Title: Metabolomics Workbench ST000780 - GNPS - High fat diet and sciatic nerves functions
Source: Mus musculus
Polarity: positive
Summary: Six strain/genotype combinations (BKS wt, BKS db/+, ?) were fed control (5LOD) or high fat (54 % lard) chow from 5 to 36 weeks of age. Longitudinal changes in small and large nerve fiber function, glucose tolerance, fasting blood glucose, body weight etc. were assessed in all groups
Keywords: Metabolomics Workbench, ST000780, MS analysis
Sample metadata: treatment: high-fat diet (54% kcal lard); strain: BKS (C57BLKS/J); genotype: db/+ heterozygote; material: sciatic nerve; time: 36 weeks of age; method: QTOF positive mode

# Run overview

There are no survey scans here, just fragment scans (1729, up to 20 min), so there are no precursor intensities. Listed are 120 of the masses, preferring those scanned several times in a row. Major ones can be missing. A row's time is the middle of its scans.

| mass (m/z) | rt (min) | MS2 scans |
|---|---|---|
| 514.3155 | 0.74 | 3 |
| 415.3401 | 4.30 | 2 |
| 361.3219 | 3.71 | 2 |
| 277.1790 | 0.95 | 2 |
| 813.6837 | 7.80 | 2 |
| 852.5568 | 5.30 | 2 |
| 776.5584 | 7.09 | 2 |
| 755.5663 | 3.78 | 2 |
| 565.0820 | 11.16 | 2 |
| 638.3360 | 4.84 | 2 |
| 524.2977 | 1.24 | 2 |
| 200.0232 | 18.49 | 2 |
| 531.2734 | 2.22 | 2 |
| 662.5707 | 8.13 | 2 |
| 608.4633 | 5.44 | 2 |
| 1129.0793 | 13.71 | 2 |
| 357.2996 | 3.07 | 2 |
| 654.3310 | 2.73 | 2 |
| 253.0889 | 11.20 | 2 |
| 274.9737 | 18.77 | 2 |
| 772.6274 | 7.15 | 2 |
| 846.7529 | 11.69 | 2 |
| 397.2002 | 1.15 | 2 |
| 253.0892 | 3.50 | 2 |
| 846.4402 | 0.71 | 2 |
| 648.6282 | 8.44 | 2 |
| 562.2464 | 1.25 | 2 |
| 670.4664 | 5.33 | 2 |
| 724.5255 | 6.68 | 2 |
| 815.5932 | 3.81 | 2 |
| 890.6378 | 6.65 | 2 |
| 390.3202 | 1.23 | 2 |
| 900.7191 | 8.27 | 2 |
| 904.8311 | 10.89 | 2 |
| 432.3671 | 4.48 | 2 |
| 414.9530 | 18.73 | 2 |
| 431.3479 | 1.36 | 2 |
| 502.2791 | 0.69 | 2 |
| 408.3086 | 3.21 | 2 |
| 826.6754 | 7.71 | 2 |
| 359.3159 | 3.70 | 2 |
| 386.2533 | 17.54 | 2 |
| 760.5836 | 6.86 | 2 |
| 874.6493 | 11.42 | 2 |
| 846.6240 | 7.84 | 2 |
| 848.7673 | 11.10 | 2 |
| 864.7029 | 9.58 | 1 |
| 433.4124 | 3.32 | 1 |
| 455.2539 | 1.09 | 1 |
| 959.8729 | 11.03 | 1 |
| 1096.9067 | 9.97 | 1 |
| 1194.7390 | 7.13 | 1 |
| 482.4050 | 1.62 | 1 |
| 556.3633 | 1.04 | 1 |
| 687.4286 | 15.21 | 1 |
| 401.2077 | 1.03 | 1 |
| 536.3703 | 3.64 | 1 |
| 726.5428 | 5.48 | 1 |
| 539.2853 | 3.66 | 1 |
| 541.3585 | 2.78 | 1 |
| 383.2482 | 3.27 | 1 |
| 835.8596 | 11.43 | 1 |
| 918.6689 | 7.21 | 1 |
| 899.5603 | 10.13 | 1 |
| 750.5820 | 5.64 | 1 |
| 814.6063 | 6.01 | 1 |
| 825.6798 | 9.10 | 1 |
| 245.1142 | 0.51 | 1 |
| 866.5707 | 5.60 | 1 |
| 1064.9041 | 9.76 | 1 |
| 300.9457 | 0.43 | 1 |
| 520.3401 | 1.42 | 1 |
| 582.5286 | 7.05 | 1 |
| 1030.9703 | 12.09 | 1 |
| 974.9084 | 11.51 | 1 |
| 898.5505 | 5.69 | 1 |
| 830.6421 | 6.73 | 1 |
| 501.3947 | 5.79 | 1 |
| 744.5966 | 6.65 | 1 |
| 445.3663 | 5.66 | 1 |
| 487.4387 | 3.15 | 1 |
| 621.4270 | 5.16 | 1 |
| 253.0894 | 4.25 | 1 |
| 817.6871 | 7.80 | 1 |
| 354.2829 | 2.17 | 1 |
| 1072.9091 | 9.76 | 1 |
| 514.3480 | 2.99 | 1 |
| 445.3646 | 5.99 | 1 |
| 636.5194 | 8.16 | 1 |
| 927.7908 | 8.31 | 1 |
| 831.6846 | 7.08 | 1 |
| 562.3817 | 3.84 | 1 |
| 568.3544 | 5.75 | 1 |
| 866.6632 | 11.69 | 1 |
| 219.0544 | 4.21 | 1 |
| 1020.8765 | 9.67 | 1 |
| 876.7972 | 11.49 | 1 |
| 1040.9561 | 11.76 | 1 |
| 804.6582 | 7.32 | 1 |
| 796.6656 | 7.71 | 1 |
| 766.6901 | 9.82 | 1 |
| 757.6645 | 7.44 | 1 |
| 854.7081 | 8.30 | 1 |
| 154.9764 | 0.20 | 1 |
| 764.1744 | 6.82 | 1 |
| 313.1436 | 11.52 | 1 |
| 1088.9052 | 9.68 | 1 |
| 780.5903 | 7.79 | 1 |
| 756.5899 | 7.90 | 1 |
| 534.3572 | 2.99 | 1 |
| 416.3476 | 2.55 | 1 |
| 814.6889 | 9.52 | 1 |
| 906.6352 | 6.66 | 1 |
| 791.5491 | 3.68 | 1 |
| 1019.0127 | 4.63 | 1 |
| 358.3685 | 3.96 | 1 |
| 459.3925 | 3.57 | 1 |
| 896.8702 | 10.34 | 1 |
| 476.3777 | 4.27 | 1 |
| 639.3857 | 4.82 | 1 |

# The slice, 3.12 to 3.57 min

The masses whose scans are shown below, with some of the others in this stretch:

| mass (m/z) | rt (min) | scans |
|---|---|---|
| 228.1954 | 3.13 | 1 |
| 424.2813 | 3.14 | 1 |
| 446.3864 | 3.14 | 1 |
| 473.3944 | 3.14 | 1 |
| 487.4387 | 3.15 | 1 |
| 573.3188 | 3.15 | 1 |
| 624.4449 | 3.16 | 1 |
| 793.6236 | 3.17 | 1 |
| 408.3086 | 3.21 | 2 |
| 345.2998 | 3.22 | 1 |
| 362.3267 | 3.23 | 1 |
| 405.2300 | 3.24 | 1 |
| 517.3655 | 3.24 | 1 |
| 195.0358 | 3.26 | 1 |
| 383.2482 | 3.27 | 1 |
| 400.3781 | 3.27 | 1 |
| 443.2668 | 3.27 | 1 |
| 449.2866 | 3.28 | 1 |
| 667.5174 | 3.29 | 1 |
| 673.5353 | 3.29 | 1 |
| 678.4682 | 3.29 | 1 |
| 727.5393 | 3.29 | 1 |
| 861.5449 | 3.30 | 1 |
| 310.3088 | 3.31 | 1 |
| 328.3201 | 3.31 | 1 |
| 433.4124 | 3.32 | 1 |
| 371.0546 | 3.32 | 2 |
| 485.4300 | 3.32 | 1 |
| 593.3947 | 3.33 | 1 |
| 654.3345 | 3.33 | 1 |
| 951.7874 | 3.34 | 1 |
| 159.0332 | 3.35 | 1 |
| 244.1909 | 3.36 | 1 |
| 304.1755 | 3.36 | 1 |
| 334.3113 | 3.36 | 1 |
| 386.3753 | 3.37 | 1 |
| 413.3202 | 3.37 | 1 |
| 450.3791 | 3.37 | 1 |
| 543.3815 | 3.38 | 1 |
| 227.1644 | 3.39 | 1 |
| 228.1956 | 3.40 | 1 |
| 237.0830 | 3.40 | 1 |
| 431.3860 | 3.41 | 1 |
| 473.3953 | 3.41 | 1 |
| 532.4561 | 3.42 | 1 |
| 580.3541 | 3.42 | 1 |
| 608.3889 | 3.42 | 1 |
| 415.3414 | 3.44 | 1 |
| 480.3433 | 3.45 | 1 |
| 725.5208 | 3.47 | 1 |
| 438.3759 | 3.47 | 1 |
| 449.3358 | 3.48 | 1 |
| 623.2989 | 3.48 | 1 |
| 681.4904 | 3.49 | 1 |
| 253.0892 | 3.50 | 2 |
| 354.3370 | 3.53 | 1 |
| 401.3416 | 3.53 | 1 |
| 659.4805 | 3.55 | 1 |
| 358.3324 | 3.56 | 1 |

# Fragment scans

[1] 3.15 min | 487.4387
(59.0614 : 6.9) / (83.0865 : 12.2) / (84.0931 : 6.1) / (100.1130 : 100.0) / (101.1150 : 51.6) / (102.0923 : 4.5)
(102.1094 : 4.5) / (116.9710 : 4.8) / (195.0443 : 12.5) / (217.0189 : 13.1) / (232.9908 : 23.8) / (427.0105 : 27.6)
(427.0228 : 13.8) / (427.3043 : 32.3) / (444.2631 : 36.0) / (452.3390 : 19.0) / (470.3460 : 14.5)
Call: By mass alone: 100.1130 C6H14N+, 83.0865 C6H11+, 59.0614 C2H7N2+.

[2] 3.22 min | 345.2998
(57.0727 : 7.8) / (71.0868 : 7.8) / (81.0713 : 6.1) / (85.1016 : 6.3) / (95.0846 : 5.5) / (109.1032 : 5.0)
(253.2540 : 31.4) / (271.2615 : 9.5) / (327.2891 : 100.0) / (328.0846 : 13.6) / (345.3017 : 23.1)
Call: A weak lead: MG 17:0, C20H40O4, [M+H]+. Confidence 0.62.
Peak assignments:
- 71.0868: C5H11+
- 85.1016: C6H13+
- 95.0846: C7H11+
- 253.2540: C17H33O+
- 327.2891: C20H39O3+
- 345.3017: C20H41O4+ (precursor)

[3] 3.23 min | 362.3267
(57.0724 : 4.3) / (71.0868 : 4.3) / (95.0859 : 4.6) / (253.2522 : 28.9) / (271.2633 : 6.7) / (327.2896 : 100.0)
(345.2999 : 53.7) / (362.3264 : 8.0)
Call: Appears at about the same time as scan 2, and together they fit one molecule, C20H40O4, as [M+H]+ there and [M+NH4]+ here. Likely the lipid MG 17:0 (C20H40O4, [M+NH4]+). Confidence 0.83.
Peak assignments:
- 71.0868: C5H11+
- 95.0859: C7H11+
- 253.2522: C17H33O+
- 271.2633: C17H35O2+
- 327.2896: C20H39O3+
- 345.2999: C20H41O4+
- 362.3264: C20H44NO4+ (precursor)

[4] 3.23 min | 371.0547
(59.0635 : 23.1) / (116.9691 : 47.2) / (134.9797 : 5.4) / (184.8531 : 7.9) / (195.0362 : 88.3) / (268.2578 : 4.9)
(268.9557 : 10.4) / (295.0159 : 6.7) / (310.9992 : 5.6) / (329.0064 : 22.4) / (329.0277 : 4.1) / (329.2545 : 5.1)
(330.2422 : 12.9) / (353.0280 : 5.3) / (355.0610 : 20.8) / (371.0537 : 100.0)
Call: Reads as metal adduct ion. This scan alone may not settle the call. Confidence 0.71.

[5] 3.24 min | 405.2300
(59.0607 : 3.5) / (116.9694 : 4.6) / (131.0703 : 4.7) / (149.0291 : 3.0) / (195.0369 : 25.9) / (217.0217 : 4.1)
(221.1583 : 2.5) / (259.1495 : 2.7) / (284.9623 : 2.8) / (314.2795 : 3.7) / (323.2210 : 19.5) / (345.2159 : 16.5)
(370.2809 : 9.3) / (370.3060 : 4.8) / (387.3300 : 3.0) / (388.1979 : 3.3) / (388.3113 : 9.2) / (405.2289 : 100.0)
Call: By mass alone: 59.0607 C2H7N2+.

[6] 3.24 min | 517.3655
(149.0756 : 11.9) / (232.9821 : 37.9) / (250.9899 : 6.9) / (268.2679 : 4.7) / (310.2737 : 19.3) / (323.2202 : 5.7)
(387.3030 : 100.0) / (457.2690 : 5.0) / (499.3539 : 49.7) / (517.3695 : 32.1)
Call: C27H53N2O5S+; most likely C27H52N2O5S as [M+H]+. No structure assigned. Confidence 0.97.
Chance of each structure for C27H52N2O5S [M+H]+:
- CCCCCCCCCCCCCCCC(=O)SCCNC(=O)CCNC(=O)C(O)C(C)(C)CO (in silico) (15%)
- not listed (85%)
Peak assignments:
- 149.0756: C5H13N2OS+
- 310.2737: C19H36NO2+
- 323.2202: C19H31O4+
- 517.3695: C27H53N2O5S+ (precursor)

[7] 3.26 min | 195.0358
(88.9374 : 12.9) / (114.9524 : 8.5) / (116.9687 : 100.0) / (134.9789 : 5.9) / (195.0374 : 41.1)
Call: Reads as inorganic or metal-containing ion. Confidence 0.80.

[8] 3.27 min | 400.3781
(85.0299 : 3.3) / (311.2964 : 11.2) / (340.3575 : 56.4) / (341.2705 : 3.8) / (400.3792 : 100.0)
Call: The ion is C24H50NO3+. Confidence 0.95.
Peak assignments:
- 311.2964: C20H39O2+
- 340.3575: C22H46NO+
- 400.3792: C24H50NO3+ (precursor)

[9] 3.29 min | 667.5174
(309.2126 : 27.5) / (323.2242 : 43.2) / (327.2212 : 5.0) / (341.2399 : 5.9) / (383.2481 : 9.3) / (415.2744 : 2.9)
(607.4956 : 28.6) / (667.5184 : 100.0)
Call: Mass differences fit C2H4O2 to 607.4956. Tentative formulas, best first: C36H77O6P2+ 0.27.

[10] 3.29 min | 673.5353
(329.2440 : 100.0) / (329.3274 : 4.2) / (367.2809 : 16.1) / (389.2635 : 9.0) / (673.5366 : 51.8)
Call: Tentative formulas, best first: C37H73N2O8+ 0.12.

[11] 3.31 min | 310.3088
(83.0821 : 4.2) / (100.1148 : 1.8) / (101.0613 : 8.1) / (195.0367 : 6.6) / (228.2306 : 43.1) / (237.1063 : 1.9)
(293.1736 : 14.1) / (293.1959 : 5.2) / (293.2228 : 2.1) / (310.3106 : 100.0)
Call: The ion is C20H40NO+. This scan alone may not settle the call.

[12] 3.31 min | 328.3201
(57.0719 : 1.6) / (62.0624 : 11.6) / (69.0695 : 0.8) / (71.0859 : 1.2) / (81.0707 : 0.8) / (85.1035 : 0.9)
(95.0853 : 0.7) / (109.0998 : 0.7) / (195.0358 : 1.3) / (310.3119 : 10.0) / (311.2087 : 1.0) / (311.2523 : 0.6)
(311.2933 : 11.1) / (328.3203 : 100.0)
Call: The ion is C20H42NO2+. This scan alone may not settle the call. Confidence 0.94.
Peak assignments:
- 69.0695: C5H9+
- 71.0859: C5H11+
- 81.0707: C6H9+
- 95.0853: C7H11+
- 310.3119: C20H40NO+
- 311.2933: C20H39O2+
- 328.3203: C20H42NO2+ (precursor)

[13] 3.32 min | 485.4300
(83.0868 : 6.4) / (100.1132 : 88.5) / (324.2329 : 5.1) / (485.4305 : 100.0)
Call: Ion formula probably C28H57N2O4+. Confidence 0.59.
Peak assignments:
- 83.0868: C6H11+
- 100.1132: C6H14N+
- 485.4305: C28H57N2O4+ (precursor)

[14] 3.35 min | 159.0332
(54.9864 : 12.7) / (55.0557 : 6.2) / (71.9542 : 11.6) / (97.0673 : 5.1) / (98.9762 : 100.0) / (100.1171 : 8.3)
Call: Reads as inorganic or metal-containing ion. Confidence 0.80.

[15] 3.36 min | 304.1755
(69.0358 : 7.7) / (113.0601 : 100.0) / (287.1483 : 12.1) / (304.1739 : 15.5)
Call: [M+NH4]+ of C14H22O6; a weak lead is C=C(C)C(=O)OCCOCCOCCOC(=O)C(=C)C or something close to it. Confidence 0.52. Likely class: Carboxylic acids and derivatives.
Chance of each structure for C14H22O6 [M+NH4]+:
- C=C(C)C(=O)OCCOCCOCCOC(=O)C(=C)C (47%)
- not listed (53%)
Peak assignments:
- 113.0601: C6H9O2+
- 287.1483: C14H23O6+
- 304.1739: C14H26NO6+ (precursor)

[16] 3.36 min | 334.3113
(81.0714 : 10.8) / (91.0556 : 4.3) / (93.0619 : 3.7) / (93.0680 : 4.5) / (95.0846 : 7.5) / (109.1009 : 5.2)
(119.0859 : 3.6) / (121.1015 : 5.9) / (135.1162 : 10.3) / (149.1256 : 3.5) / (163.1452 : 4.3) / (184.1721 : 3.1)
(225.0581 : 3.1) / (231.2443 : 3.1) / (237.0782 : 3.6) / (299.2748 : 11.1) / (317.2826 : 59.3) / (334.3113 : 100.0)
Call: Ion formula probably C22H40NO+. This scan alone may not settle the call. Confidence 0.77.
Chance of each structure for C22H39NO [M+H]+:
- CC(C)C1CCC2C3CCC4(N)CC(O)CCC4(C)C3CCC12C (8%)
- CNC(C)C1CCC2C3CCC4CC(O)CCC4(C)C3CCC12C (3%)
- not listed (89%)
Peak assignments:
- 109.1009: C8H13+
- 119.0859: C9H11+
- 121.1015: C9H13+
- 135.1162: C10H15+
- 299.2748: C22H35+
- 317.2826: C22H37O+
- 334.3113: C22H40NO+ (precursor)

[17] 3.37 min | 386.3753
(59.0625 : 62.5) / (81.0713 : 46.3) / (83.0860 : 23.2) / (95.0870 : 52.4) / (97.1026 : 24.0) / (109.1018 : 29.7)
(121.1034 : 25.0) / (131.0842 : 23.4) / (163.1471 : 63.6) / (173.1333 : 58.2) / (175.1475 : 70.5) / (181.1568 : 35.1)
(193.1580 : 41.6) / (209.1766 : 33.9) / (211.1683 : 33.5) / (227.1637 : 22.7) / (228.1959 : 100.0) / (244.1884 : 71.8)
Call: By mass alone: 173.1333 C13H17+, 109.1018 C8H13+, 83.0860 C6H11+.

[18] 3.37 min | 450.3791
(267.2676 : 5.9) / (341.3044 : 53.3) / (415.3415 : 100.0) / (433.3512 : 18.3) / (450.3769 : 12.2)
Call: [M+NH4]+ of C24H48O6; a weak lead is 3-(2,3-Dihydroxypropoxy)-2-hydroxypropyl stearate, CCCCCCCCCCCCCCCCCC(=O)OCC(O)COCC(O)CO or something close to it. Confidence 0.65. Likely class: Glycerolipids.
Peak assignments:
- 341.3044: C21H41O3+
- 415.3415: C24H47O5+
- 433.3512: C24H49O6+
- 450.3769: C24H52NO6+ (precursor)

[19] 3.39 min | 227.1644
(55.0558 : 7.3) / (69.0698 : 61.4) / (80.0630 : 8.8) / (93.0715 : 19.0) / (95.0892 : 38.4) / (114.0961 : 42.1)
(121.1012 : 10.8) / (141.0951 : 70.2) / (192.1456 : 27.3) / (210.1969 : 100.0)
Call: By mass alone: 121.1012 C9H13+, 69.0698 C5H9+.

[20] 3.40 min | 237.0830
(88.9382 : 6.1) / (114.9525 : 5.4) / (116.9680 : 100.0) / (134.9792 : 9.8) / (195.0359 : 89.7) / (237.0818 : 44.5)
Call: Reads as inorganic or metal-containing ion. Confidence 0.93.

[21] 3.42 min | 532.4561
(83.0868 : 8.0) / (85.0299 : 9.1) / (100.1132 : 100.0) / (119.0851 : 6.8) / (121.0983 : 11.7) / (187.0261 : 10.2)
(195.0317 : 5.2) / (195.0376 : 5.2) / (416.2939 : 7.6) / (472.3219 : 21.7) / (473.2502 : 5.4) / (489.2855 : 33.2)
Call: By mass alone: 100.1132 C6H14N+, 83.0868 C6H11+.

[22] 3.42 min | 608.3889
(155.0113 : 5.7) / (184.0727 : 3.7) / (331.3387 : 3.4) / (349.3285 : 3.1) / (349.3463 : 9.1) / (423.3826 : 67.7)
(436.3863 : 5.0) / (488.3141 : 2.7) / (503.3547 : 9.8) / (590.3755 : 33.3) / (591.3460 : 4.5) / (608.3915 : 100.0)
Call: The ion is C30H59NO9P+. Confidence 0.99. Likely class: Glycerophospholipids.
Peak assignments:
- 155.0113: C3H8O5P+
- 184.0727: C5H15NO4P+
- 331.3387: C24H43+
- 349.3463: C24H45O+
- 423.3826: C27H51O3+
- 488.3141: C25H47NO6P+
- 608.3915: C30H59NO9P+ (precursor)

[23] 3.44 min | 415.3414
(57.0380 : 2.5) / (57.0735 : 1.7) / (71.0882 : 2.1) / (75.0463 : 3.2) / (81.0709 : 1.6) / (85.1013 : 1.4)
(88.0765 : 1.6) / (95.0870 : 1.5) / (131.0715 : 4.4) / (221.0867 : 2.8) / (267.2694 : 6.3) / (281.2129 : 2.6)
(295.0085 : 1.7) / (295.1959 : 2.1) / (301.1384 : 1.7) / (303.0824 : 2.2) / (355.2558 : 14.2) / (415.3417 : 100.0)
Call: Ion formula probably C24H47O5+. This scan alone may not settle the call.

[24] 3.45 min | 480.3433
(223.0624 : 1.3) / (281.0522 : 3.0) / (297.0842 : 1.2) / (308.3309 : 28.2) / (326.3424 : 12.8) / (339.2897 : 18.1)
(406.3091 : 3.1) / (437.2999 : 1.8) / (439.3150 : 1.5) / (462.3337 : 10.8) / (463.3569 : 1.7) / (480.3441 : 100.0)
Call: A weak lead: LPC O-16:1, C24H50NO6P, [M+H]+. Confidence 0.65.
Peak assignments:
- 308.3309: C21H42N+
- 326.3424: C21H44NO+
- 339.2897: C21H39O3+
- 406.3091: C21H45NO4P+
- 462.3337: C24H49NO5P+
- 480.3441: C24H51NO6P+ (precursor)

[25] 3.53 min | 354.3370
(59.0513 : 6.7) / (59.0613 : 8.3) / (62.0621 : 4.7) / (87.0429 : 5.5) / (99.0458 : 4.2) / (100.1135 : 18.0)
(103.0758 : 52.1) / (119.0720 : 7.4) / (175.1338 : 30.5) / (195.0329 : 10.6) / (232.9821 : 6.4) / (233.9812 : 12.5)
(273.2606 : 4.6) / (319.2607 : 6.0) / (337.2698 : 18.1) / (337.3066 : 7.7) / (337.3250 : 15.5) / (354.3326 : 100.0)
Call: By mass alone: 100.1135 C6H14N+, 59.0613 C2H7N2+.

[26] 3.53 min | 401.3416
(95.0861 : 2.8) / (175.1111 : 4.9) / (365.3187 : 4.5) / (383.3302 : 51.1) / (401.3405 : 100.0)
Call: The ion is C27H45O2+. Confidence 1.00. Likely class: Steroids and steroid derivatives.
Peak assignments:
- 95.0861: C7H11+
- 175.1111: C12H15O+
- 365.3187: C27H41+
- 383.3302: C27H43O+
- 401.3405: C27H45O2+ (precursor)

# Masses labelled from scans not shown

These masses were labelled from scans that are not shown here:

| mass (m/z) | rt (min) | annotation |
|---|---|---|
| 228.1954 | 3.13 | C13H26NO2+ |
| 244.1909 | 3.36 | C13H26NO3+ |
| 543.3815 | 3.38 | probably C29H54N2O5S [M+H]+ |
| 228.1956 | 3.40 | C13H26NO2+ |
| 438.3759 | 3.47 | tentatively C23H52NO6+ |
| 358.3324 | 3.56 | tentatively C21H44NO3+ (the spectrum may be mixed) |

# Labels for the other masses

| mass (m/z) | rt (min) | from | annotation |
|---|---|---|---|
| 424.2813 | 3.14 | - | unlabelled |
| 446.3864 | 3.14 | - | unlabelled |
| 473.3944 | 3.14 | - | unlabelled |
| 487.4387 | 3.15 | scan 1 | unlabelled |
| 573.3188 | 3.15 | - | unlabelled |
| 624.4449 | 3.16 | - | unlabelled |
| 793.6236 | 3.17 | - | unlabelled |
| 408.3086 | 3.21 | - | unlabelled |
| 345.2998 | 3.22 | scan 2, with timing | probably [M+H]+ of the molecule that gives 362.3267 (likely MG 17:0) |
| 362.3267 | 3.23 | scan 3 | likely MG 17:0, C20H40O4 [M+NH4]+ |
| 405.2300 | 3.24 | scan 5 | unlabelled |
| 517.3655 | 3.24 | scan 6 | probably C27H52N2O5S [M+H]+ |
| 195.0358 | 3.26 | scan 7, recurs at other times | probably an inorganic or metal-containing ion (perhaps background, or a peak's tail) |
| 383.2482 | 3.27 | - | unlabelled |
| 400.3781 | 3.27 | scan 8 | C24H50NO3+ |
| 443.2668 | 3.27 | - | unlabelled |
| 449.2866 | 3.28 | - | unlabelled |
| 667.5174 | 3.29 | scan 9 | unlabelled |
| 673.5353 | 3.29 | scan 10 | unlabelled |
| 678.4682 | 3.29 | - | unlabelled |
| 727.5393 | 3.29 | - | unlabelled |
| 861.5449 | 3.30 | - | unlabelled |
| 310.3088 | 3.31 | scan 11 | probably C20H40NO+ |
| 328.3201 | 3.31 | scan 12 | probably C20H42NO2+ |
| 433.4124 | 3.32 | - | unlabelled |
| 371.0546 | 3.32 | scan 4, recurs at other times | probably a metal adduct ion (perhaps background, or a peak's tail) |
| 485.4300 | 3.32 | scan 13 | tentatively C28H57N2O4+ |
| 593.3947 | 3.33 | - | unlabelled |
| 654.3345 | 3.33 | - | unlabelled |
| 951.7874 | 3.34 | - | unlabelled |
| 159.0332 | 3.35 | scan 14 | probably an inorganic or metal-containing ion |
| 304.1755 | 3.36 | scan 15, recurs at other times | tentatively C=C(C)C(=O)OCCOCCOCCOC(=O)C(=C)C or an isomer, C14H22O6 [M+NH4]+, usually a lab contaminant (perhaps background, or a peak's tail) |
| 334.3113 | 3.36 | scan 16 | tentatively C22H40NO+ |
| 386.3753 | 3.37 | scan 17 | unlabelled |
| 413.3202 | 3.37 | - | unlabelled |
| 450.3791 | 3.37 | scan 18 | tentatively 3-(2,3-Dihydroxypropoxy)-2-hydroxypropyl stearate or an isomer, C24H48O6 [M+NH4]+, usually a lab contaminant |
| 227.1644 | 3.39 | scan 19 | unlabelled |
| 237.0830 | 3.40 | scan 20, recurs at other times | probably an inorganic or metal-containing ion (perhaps background, or a peak's tail) |
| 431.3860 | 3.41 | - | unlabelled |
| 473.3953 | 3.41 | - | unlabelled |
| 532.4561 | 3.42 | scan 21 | unlabelled |
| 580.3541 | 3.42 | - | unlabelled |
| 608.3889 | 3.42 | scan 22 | C30H59NO9P+ |
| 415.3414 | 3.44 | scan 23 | tentatively C24H47O5+ |
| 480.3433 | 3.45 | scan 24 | tentatively LPC O-16:1, C24H50NO6P [M+H]+ |
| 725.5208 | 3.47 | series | likely an ethoxylated polymer, one of a series 44.026 Da apart in neutral mass |
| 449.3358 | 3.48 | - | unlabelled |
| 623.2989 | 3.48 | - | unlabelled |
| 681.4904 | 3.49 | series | likely an ethoxylated polymer, one of a series 44.026 Da apart in neutral mass |
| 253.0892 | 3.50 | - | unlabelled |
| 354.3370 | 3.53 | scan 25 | unlabelled |
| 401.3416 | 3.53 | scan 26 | C27H45O2+ |
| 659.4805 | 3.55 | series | likely an ethoxylated polymer, one of a series 44.026 Da apart in neutral mass |

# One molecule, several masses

- At 3.23 min, 2 masses probably come from one molecule, likely MG 17:0 (C20H40O4): 362.3267 [M+NH4]+ and 345.2998 [M+H]+.